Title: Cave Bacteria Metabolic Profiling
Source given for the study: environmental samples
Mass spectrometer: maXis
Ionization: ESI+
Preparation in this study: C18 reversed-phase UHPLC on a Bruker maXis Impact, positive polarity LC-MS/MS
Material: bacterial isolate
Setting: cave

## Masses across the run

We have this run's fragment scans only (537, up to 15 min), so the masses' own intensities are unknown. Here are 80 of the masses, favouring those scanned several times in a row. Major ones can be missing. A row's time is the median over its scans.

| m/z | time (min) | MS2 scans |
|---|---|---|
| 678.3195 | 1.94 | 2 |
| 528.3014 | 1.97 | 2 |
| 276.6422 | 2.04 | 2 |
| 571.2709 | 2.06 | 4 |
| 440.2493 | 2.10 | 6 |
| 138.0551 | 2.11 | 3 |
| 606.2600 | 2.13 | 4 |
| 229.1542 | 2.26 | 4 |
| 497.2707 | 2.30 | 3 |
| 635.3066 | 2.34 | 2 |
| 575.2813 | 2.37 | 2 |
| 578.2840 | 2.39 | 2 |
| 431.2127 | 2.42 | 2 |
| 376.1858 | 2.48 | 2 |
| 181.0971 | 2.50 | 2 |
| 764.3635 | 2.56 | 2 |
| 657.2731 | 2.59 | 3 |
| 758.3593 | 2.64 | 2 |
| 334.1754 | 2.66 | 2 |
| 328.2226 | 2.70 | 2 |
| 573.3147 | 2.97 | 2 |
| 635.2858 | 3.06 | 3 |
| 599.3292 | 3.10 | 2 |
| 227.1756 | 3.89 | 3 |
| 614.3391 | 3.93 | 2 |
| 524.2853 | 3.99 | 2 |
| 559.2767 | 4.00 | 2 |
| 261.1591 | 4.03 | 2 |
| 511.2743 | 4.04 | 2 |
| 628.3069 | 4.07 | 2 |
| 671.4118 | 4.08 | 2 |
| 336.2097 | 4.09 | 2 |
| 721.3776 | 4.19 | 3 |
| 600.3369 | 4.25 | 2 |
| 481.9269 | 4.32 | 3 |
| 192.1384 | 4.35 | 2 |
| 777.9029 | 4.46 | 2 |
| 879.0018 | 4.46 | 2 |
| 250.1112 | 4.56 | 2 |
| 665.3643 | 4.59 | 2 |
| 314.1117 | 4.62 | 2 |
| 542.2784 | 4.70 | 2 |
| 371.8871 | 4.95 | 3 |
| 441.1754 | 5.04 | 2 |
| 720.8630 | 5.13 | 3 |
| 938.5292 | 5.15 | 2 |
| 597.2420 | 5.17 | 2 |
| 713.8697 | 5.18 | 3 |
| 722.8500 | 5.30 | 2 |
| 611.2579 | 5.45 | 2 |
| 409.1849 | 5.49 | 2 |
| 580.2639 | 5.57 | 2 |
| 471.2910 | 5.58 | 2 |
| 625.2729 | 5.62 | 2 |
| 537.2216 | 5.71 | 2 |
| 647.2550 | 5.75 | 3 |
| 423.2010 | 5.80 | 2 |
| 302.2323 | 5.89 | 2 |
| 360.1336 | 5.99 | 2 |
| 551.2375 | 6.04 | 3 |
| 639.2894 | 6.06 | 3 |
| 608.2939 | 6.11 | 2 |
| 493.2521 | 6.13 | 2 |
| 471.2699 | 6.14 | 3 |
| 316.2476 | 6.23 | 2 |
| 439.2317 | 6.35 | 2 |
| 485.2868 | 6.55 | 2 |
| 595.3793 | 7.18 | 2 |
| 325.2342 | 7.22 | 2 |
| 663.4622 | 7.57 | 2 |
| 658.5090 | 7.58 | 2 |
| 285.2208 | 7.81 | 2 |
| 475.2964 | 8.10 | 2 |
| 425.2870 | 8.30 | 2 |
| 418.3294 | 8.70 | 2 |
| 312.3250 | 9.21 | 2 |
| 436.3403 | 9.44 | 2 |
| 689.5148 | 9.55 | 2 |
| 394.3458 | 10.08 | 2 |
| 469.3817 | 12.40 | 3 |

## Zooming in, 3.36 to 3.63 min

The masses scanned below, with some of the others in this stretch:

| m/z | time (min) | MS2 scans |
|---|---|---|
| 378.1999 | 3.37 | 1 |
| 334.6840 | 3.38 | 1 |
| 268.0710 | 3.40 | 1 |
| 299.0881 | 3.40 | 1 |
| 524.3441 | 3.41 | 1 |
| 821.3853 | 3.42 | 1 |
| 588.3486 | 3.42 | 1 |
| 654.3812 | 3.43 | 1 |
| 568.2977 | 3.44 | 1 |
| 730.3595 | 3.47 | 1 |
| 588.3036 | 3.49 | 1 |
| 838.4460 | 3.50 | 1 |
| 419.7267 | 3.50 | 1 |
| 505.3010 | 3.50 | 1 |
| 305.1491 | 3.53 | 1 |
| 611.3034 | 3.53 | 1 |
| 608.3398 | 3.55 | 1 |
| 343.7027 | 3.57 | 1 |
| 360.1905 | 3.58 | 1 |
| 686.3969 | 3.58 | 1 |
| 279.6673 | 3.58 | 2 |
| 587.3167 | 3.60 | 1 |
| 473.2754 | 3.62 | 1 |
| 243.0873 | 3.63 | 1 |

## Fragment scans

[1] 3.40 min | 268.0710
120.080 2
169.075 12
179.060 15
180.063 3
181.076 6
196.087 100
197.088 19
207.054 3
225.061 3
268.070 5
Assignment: Ion formula probably C14H10N3O3+.
Peak assignments: 169.075: C11H9N2+ (C3HNO3 lost); 179.060: C12H7N2+ (C2H3NO3 lost); 181.076: C12H9N2+ (C2HNO3 lost); 196.087: C12H10N3+ (C2O3 lost); 268.070: C14H10N3O3+ (precursor)

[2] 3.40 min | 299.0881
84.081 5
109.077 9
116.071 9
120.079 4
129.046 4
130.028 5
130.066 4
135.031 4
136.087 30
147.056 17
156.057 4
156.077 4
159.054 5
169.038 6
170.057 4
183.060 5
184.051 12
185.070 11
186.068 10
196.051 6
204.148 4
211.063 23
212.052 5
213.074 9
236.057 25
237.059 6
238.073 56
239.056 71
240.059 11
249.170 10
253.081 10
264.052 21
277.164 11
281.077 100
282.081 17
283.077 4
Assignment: Neutral losses: H2O to 281.077, H2O + NH3 to 264.052. Formula candidates: C13H11N6O3+, score 0.62. If right, neutral C13H10N6O3, [M+H]+. Assuming C13H11N6O3+: fragment formulas: 281.077 C13H9N6O2+, 253.081 C12H9N6O+, 239.056 C12H7N4O2+, 238.073 C12H8N5O+, 211.063 C11H7N4O+, 196.051 C11H6N3O+, 185.070 C11H9N2O+, 184.051 C10H6N3O+, 147.056 C8H7N2O+, 135.031 C5H3N4O+, 129.046 C8H5N2+. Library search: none.

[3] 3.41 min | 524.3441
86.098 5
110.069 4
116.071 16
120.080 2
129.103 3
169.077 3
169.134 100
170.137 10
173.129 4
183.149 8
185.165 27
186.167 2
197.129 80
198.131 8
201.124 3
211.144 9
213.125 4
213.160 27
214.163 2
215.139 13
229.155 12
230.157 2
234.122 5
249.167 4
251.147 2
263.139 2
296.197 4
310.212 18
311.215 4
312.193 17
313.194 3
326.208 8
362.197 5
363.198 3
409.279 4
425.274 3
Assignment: C26H46N5O6+; most likely C26H45N5O6 as [M+H]+. No structure assigned. Class: Polypeptides.
Possible structures for C26H45N5O6 [M+H]+ (probability): CC(C)CC(NC(=O)C(N)C(C)C)C(=O)N1CCCC1C(=O)NC(C(=O)N1CCCC1C(=O)O)C(C)C 45%; CCC(C)C(NC(=O)C(N)C(C)C)C(=O)N1CCCC1C(=O)NC(C(=O)N1CCCC1C(=O)O)C(C)C (in silico) 5%; something else 50%
Peak assignments: 86.098: C5H12N+; 116.071: C5H10NO2+; 169.134: C9H17N2O+; 173.129: C8H17N2O2+; 183.149: C10H19N2O+; 185.165: C10H21N2O+; 197.129: C10H17N2O2+; 211.144: C11H19N2O2+; 213.160: C11H21N2O2+; 215.139: C10H19N2O3+; 229.155: C11H21N2O3+; 312.193: C15H26N3O4+; 362.197: C20H28NO5+ (C6H18N4O lost)

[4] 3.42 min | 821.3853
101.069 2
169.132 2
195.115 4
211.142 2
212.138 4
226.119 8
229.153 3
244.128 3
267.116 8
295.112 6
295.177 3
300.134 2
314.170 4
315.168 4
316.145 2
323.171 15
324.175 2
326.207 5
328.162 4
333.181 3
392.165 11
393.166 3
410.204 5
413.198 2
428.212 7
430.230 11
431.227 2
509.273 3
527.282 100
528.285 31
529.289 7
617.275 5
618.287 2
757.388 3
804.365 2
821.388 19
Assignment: C37H57N8O11S+; most likely C37H56N8O11S as [M+H]+. No structure assigned.
Possible structures for C37H56N8O11S [M+H]+ (probability): CC(C)C(NC(=O)C(CO)NC(=O)C(CCC(N)=O)NC(=O)C1CCCN1C(=O)C1CCCN1C(=O)C(Cc1ccccc1)NC(=O)C(N)CCS(C)=O)C(=O)O (in silico) 14%; something else 86%
Peak assignments: 226.119: C10H16N3O3+; 821.388: C37H57N8O11S+ (precursor)

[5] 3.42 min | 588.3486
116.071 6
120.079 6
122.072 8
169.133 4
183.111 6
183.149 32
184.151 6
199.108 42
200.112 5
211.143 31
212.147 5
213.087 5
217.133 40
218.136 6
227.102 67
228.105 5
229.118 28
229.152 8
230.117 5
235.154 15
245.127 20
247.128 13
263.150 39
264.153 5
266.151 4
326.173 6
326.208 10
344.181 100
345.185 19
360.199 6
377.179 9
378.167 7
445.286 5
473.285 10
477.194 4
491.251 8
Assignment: Ion formula probably C29H46N7O6+. A better scan would help confirm this.
Peak assignments: 116.071: C5H10NO2+; 120.079: C8H10N+; 122.072: C6H8N3+; 169.133: C9H17N2O+; 183.149: C10H19N2O+; 199.108: C9H15N2O3+; 211.143: C11H19N2O2+; 217.133: C13H17N2O+; 229.152: C11H21N2O3+; 266.151: C13H20N3O3+; 377.179: C18H25N4O5+; 378.167: C18H24N3O6+

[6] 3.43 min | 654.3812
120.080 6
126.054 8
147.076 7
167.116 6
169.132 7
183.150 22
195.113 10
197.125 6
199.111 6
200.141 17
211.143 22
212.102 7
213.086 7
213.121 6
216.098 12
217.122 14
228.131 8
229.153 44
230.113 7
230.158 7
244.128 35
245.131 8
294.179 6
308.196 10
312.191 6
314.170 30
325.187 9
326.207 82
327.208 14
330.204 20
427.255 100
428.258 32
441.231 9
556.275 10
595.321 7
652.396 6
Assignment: C30H52N7O9+; most likely C30H51N7O9 as [M+H]+. No structure assigned.
Possible structures for C30H51N7O9 [M+H]+ (probability): CCC(C)C(NC(=O)C(N)CC(N)=O)C(=O)N1CCCC1C(=O)N1CCCC1C(=O)NC(CC(C)C)C(=O)NC(C(=O)O)C(C)O 18%; CC(C)CC(NC(=O)C1CCCN1C(=O)C1CCCN1C(=O)C(CC(C)C)NC(=O)C(N)CC(N)=O)C(=O)NC(C(=O)O)C(C)O 7%; CC(C)CC(N)C(=O)NC(CC(N)=O)C(=O)N1CCCC1C(=O)N1CCCC1C(=O)NC(CC(C)C)C(=O)NC(C(=O)O)C(C)O (in silico) 3%; something else 72%
Peak assignments: 120.080: C8H10N+; 147.076: C5H11N2O3+; 183.150: C10H19N2O+; 195.113: C10H15N2O2+; 197.125: C5H17N4O4+; 199.111: C14H15O+; 211.143: C11H19N2O2+; 228.131: C5H18N5O5+; 229.153: C11H21N2O3+; 556.275: C23H38N7O9+ (C7H14 lost)

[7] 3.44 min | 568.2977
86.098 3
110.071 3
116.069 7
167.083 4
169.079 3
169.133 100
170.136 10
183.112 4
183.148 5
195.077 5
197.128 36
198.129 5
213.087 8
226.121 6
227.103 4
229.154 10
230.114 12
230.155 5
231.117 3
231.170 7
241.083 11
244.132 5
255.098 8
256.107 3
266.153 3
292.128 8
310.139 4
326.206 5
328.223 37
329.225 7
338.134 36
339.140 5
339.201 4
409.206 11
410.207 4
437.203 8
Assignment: C26H42N5O9+; most likely C26H41N5O9 as [M+H]+. No structure assigned. Class: Polypeptides.
Peak assignments: 169.133: C9H17N2O+; 183.148: C10H19N2O+; 195.077: C9H11N2O3+; 197.128: C10H17N2O2+; 213.087: C9H13N2O4+; 229.154: C11H21N2O3+; 230.114: C9H16N3O4+; 231.170: C11H23N2O3+; 241.083: C10H13N2O5+; 255.098: C11H15N2O5+

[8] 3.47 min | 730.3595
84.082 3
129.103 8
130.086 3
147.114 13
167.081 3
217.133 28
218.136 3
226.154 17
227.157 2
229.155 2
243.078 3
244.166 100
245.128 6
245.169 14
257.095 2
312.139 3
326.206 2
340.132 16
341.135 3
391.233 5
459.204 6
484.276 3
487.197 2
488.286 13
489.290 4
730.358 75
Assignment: C35H52N7O8S+; most likely C35H51N7O8S as [M+H]+. No structure assigned.
Possible structures for C35H51N7O8S [M+H]+ (probability): CSCCC(NC(=O)C1CCC(=O)N1)C(=O)N1CCCC1C(=O)NC(Cc1ccccc1)C(=O)N1CCCC1C(=O)NC(CCCCN)C(=O)O (in silico) 23%; something else 77%
Peak assignments: 129.103: C6H13N2O+; 147.114: C6H15N2O2+; 217.133: C13H17N2O+; 226.154: C11H20N3O2+; 244.166: C11H22N3O3+; 245.128: C14H17N2O2+; 730.358: C35H52N7O8S+ (precursor)

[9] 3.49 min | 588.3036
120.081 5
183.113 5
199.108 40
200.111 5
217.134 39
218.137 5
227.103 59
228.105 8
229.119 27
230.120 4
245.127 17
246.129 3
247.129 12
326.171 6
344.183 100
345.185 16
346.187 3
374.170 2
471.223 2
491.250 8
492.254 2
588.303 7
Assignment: C29H42N5O8+; most likely C29H41N5O8 as [M+H]+. No structure assigned.
Possible structures for C29H41N5O8 [M+H]+ (probability): CC(C)C(NC(=O)C(CCC(=O)O)NC(=O)C1CCCN1C(=O)C(Cc1ccccc1)NC(=O)C1CCCN1)C(=O)O (in silico) 18%; CC(C)C(NC(=O)C(CCC(=O)O)NC(=O)C1CCCN1C(=O)C1CCCN1C(=O)C(N)Cc1ccccc1)C(=O)O (in silico) 3%; something else 79%
Peak assignments: 120.081: C8H10N+; 183.113: C9H15N2O2+; 199.108: C9H15N2O3+; 217.134: C13H17N2O+; 227.103: C10H15N2O4+; 229.119: C10H17N2O4+; 247.129: C10H19N2O5+; 491.250: C24H35N4O7+ (C5H7NO lost); 588.303: C29H42N5O8+ (precursor)

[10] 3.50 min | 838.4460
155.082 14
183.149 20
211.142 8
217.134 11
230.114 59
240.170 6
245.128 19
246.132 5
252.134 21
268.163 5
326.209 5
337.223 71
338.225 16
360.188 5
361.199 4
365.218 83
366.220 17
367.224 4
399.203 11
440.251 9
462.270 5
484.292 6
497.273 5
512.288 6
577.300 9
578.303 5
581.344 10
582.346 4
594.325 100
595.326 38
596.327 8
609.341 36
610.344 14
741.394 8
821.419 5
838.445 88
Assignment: Tentatively CCC(C)C(NC(=O)C1CCCN1C(=O)CNC(=O)C1CCCN1C(=O)C(Cc1ccccc1)NC(=O)C1CCCN1)C(=O)N1CCCC1C(=O)NC(CC(N)=O)C(=O)O or a related isomer (C41H59N9O10, [M+H]+).
Peak assignments: 155.082: C7H11N2O2+; 183.149: C10H19N2O+; 217.134: C13H17N2O+; 741.394: C36H53N8O9+ (C5H7NO lost); 821.419: C41H57N8O10+ (NH3 lost); 838.445: C41H60N9O10+ (precursor)

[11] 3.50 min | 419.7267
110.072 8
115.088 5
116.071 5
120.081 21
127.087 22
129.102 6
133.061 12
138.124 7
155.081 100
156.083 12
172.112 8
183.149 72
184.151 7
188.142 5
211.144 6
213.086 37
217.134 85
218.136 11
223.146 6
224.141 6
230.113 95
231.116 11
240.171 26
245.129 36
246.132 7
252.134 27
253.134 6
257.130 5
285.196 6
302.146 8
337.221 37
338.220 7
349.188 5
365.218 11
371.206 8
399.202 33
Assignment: Small ions: 116.071 C5H10NO2+, 115.088 C5H11N2O+. No formula scored well. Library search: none.

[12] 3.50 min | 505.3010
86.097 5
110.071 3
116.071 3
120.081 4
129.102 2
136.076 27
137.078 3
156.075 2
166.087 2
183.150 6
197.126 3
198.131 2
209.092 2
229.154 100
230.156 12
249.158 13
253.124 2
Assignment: Tentatively CCC(C)C(NC(=O)C1CCCN1C(=O)C(NC(=O)C(N)Cc1ccc(O)cc1)C(C)CC)C(=O)O or a related isomer (C26H40N4O6, [M+H]+).
Possible structures for C26H40N4O6 [M+H]+ (probability): CCC(C)C(NC(=O)C1CCCN1C(=O)C(NC(=O)C(N)Cc1ccc(O)cc1)C(C)CC)C(=O)O 38%; CCC(C)C(NC(=O)C1CCCN1C(=O)C(CC(C)C)NC(=O)C(N)Cc1ccc(O)cc1)C(=O)O (in silico) 3%; CCC(C)C(NC(=O)C(N)Cc1ccc(O)cc1)C(=O)N1CCCC1C(=O)NC(CC(C)C)C(=O)O (in silico) 3%; something else 56%
Peak assignments: 86.097: C5H12N+; 136.076: C8H10NO+; 183.150: C10H19N2O+; 229.154: C11H21N2O3+

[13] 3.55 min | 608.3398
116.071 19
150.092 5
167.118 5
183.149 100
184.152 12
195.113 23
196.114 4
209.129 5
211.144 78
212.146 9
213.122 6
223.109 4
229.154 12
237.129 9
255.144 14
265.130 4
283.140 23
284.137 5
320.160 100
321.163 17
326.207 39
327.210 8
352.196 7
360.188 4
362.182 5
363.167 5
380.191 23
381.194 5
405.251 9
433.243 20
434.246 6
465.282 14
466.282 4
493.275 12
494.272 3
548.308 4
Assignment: C28H46N7O8+; most likely C28H45N7O8 as [M+H]+. No structure assigned.
Peak assignments: 116.071: C5H10NO2+; 150.092: C9H12NO+; 167.118: C9H15N2O+; 183.149: C10H19N2O+; 195.113: C10H15N2O2+; 209.129: C11H17N2O2+; 211.144: C11H19N2O2+; 223.109: C11H15N2O3+; 229.154: C11H21N2O3+; 363.167: C17H23N4O5+

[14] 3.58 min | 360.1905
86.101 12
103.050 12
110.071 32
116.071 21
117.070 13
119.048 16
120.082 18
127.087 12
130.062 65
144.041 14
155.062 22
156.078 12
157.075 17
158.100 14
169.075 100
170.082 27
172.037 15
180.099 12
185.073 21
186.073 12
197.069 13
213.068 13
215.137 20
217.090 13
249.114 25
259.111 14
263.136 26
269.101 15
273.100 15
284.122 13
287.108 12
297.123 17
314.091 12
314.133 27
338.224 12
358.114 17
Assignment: Small ions: 116.071 C5H10NO2+. Formula candidates: C19H26N3O4+, score 0.22. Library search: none.

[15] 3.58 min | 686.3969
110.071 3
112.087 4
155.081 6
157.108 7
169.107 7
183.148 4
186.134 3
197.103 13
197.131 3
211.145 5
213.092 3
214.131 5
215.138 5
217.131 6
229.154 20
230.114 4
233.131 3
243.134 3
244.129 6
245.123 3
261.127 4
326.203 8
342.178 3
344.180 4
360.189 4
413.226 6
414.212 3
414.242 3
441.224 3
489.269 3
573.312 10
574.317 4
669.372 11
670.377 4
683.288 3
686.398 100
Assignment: Tentatively CCC(C)C(NC(=O)C1CCCN1C(=O)C(Cc1ccccc1)NC(=O)C1CCCN1C(=O)CNC(=O)C(N)CCCNC(=N)N)C(=O)O or a related isomer (C33H51N9O7, [M+H]+).
Possible structures for C33H51N9O7 [M+H]+ (probability): CCC(C)C(NC(=O)C1CCCN1C(=O)C(Cc1ccccc1)NC(=O)C1CCCN1C(=O)CNC(=O)C(N)CCCNC(=N)N)C(=O)O 26%; something else 74%
Peak assignments: 110.071: C5H8N3+; 112.087: C5H10N3+; 157.108: C6H13N4O+; 183.148: C10H19N2O+; 186.134: C7H16N5O+; 197.131: C15H17+; 211.145: C11H19N2O2+; 213.092: C14H13O2+; 214.131: C8H16N5O2+; 573.312: C27H41N8O6+ (C6H11NO lost); 669.372: C33H49N8O7+ (NH3 lost); 686.398: C33H52N9O7+ (precursor)

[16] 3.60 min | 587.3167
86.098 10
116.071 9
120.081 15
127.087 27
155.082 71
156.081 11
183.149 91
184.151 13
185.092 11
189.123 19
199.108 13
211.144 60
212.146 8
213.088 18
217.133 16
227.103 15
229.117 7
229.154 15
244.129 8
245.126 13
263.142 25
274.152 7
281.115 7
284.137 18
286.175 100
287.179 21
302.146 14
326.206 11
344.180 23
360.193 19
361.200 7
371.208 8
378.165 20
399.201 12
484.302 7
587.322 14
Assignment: C29H43N6O7+; most likely C29H42N6O7 as [M+H]+. No structure assigned.
Possible structures for C29H42N6O7 [M+H]+ (probability): CC(C)CC(NC(=O)C1CCCN1C(=O)C(Cc1ccccc1)NC(=O)C1CCCN1C(=O)CN)C(=O)NCC(=O)O (in silico) 9%; CCC(C)C(NC(=O)C1CCCN1C(=O)C(Cc1ccccc1)NC(=O)C1CCCN1C(=O)CN)C(=O)NCC(=O)O (in silico) 3%; something else 88%
Peak assignments: 86.098: C5H12N+; 116.071: C5H10NO2+; 120.081: C8H10N+; 127.087: C6H11N2O+; 155.082: C7H11N2O2+; 156.081: C11H10N+; 183.149: C10H19N2O+; 185.092: C8H13N2O3+; 189.123: C8H17N2O3+; 199.108: C9H15N2O3+; 211.144: C11H19N2O2+; 217.133: C13H17N2O+; 229.154: C11H21N2O3+; 244.129: C10H18N3O4+; 263.142: C19H19O+; 302.146: C11H20N5O5+; 344.180: C15H26N3O6+; 378.165: C18H24N3O6+; 587.322: C29H43N6O7+ (precursor)

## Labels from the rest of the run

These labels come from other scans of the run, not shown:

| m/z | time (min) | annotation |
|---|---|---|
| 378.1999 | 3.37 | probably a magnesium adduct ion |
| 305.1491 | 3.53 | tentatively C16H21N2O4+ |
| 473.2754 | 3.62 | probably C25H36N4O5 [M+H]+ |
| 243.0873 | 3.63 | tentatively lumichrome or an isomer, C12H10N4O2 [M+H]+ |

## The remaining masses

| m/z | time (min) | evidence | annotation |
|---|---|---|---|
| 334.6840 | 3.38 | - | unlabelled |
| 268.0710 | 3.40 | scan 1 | tentatively C14H10N3O3+ |
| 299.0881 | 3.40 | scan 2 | unlabelled |
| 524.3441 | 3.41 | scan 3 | probably C26H45N5O6 [M+H]+ |
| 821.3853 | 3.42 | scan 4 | probably C37H56N8O11S [M+H]+ |
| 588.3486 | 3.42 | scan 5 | tentatively C29H46N7O6+ |
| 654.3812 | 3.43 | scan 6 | probably C30H51N7O9 [M+H]+ |
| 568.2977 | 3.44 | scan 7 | probably C26H41N5O9 [M+H]+ |
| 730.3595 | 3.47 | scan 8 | probably C35H51N7O8S [M+H]+ |
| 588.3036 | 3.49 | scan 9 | probably C29H41N5O8 [M+H]+ |
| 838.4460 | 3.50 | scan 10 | tentatively CCC(C)C(NC(=O)C1CCCN1C(=O)CNC(=O)C1CCCN1C(=O)C(Cc1ccccc1)NC(=O)C1CCCN1)C(=O)N1CCCC1C(=O)NC(CC(N)=O)C(=O)O or an isomer, C41H59N9O10 [M+H]+ |
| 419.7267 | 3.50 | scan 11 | unlabelled |
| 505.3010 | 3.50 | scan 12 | tentatively CCC(C)C(NC(=O)C1CCCN1C(=O)C(NC(=O)C(N)Cc1ccc(O)cc1)C(C)CC)C(=O)O or an isomer, C26H40N4O6 [M+H]+ |
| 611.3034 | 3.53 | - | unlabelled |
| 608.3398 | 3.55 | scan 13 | probably C28H45N7O8 [M+H]+ |
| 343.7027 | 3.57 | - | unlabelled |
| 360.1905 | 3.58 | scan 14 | unlabelled |
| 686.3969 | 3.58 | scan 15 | tentatively CCC(C)C(NC(=O)C1CCCN1C(=O)C(Cc1ccccc1)NC(=O)C1CCCN1C(=O)CNC(=O)C(N)CCCNC(=N)N)C(=O)O or an isomer, C33H51N9O7 [M+H]+ |
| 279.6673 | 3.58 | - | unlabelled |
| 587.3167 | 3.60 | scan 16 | probably C29H42N6O7 [M+H]+ |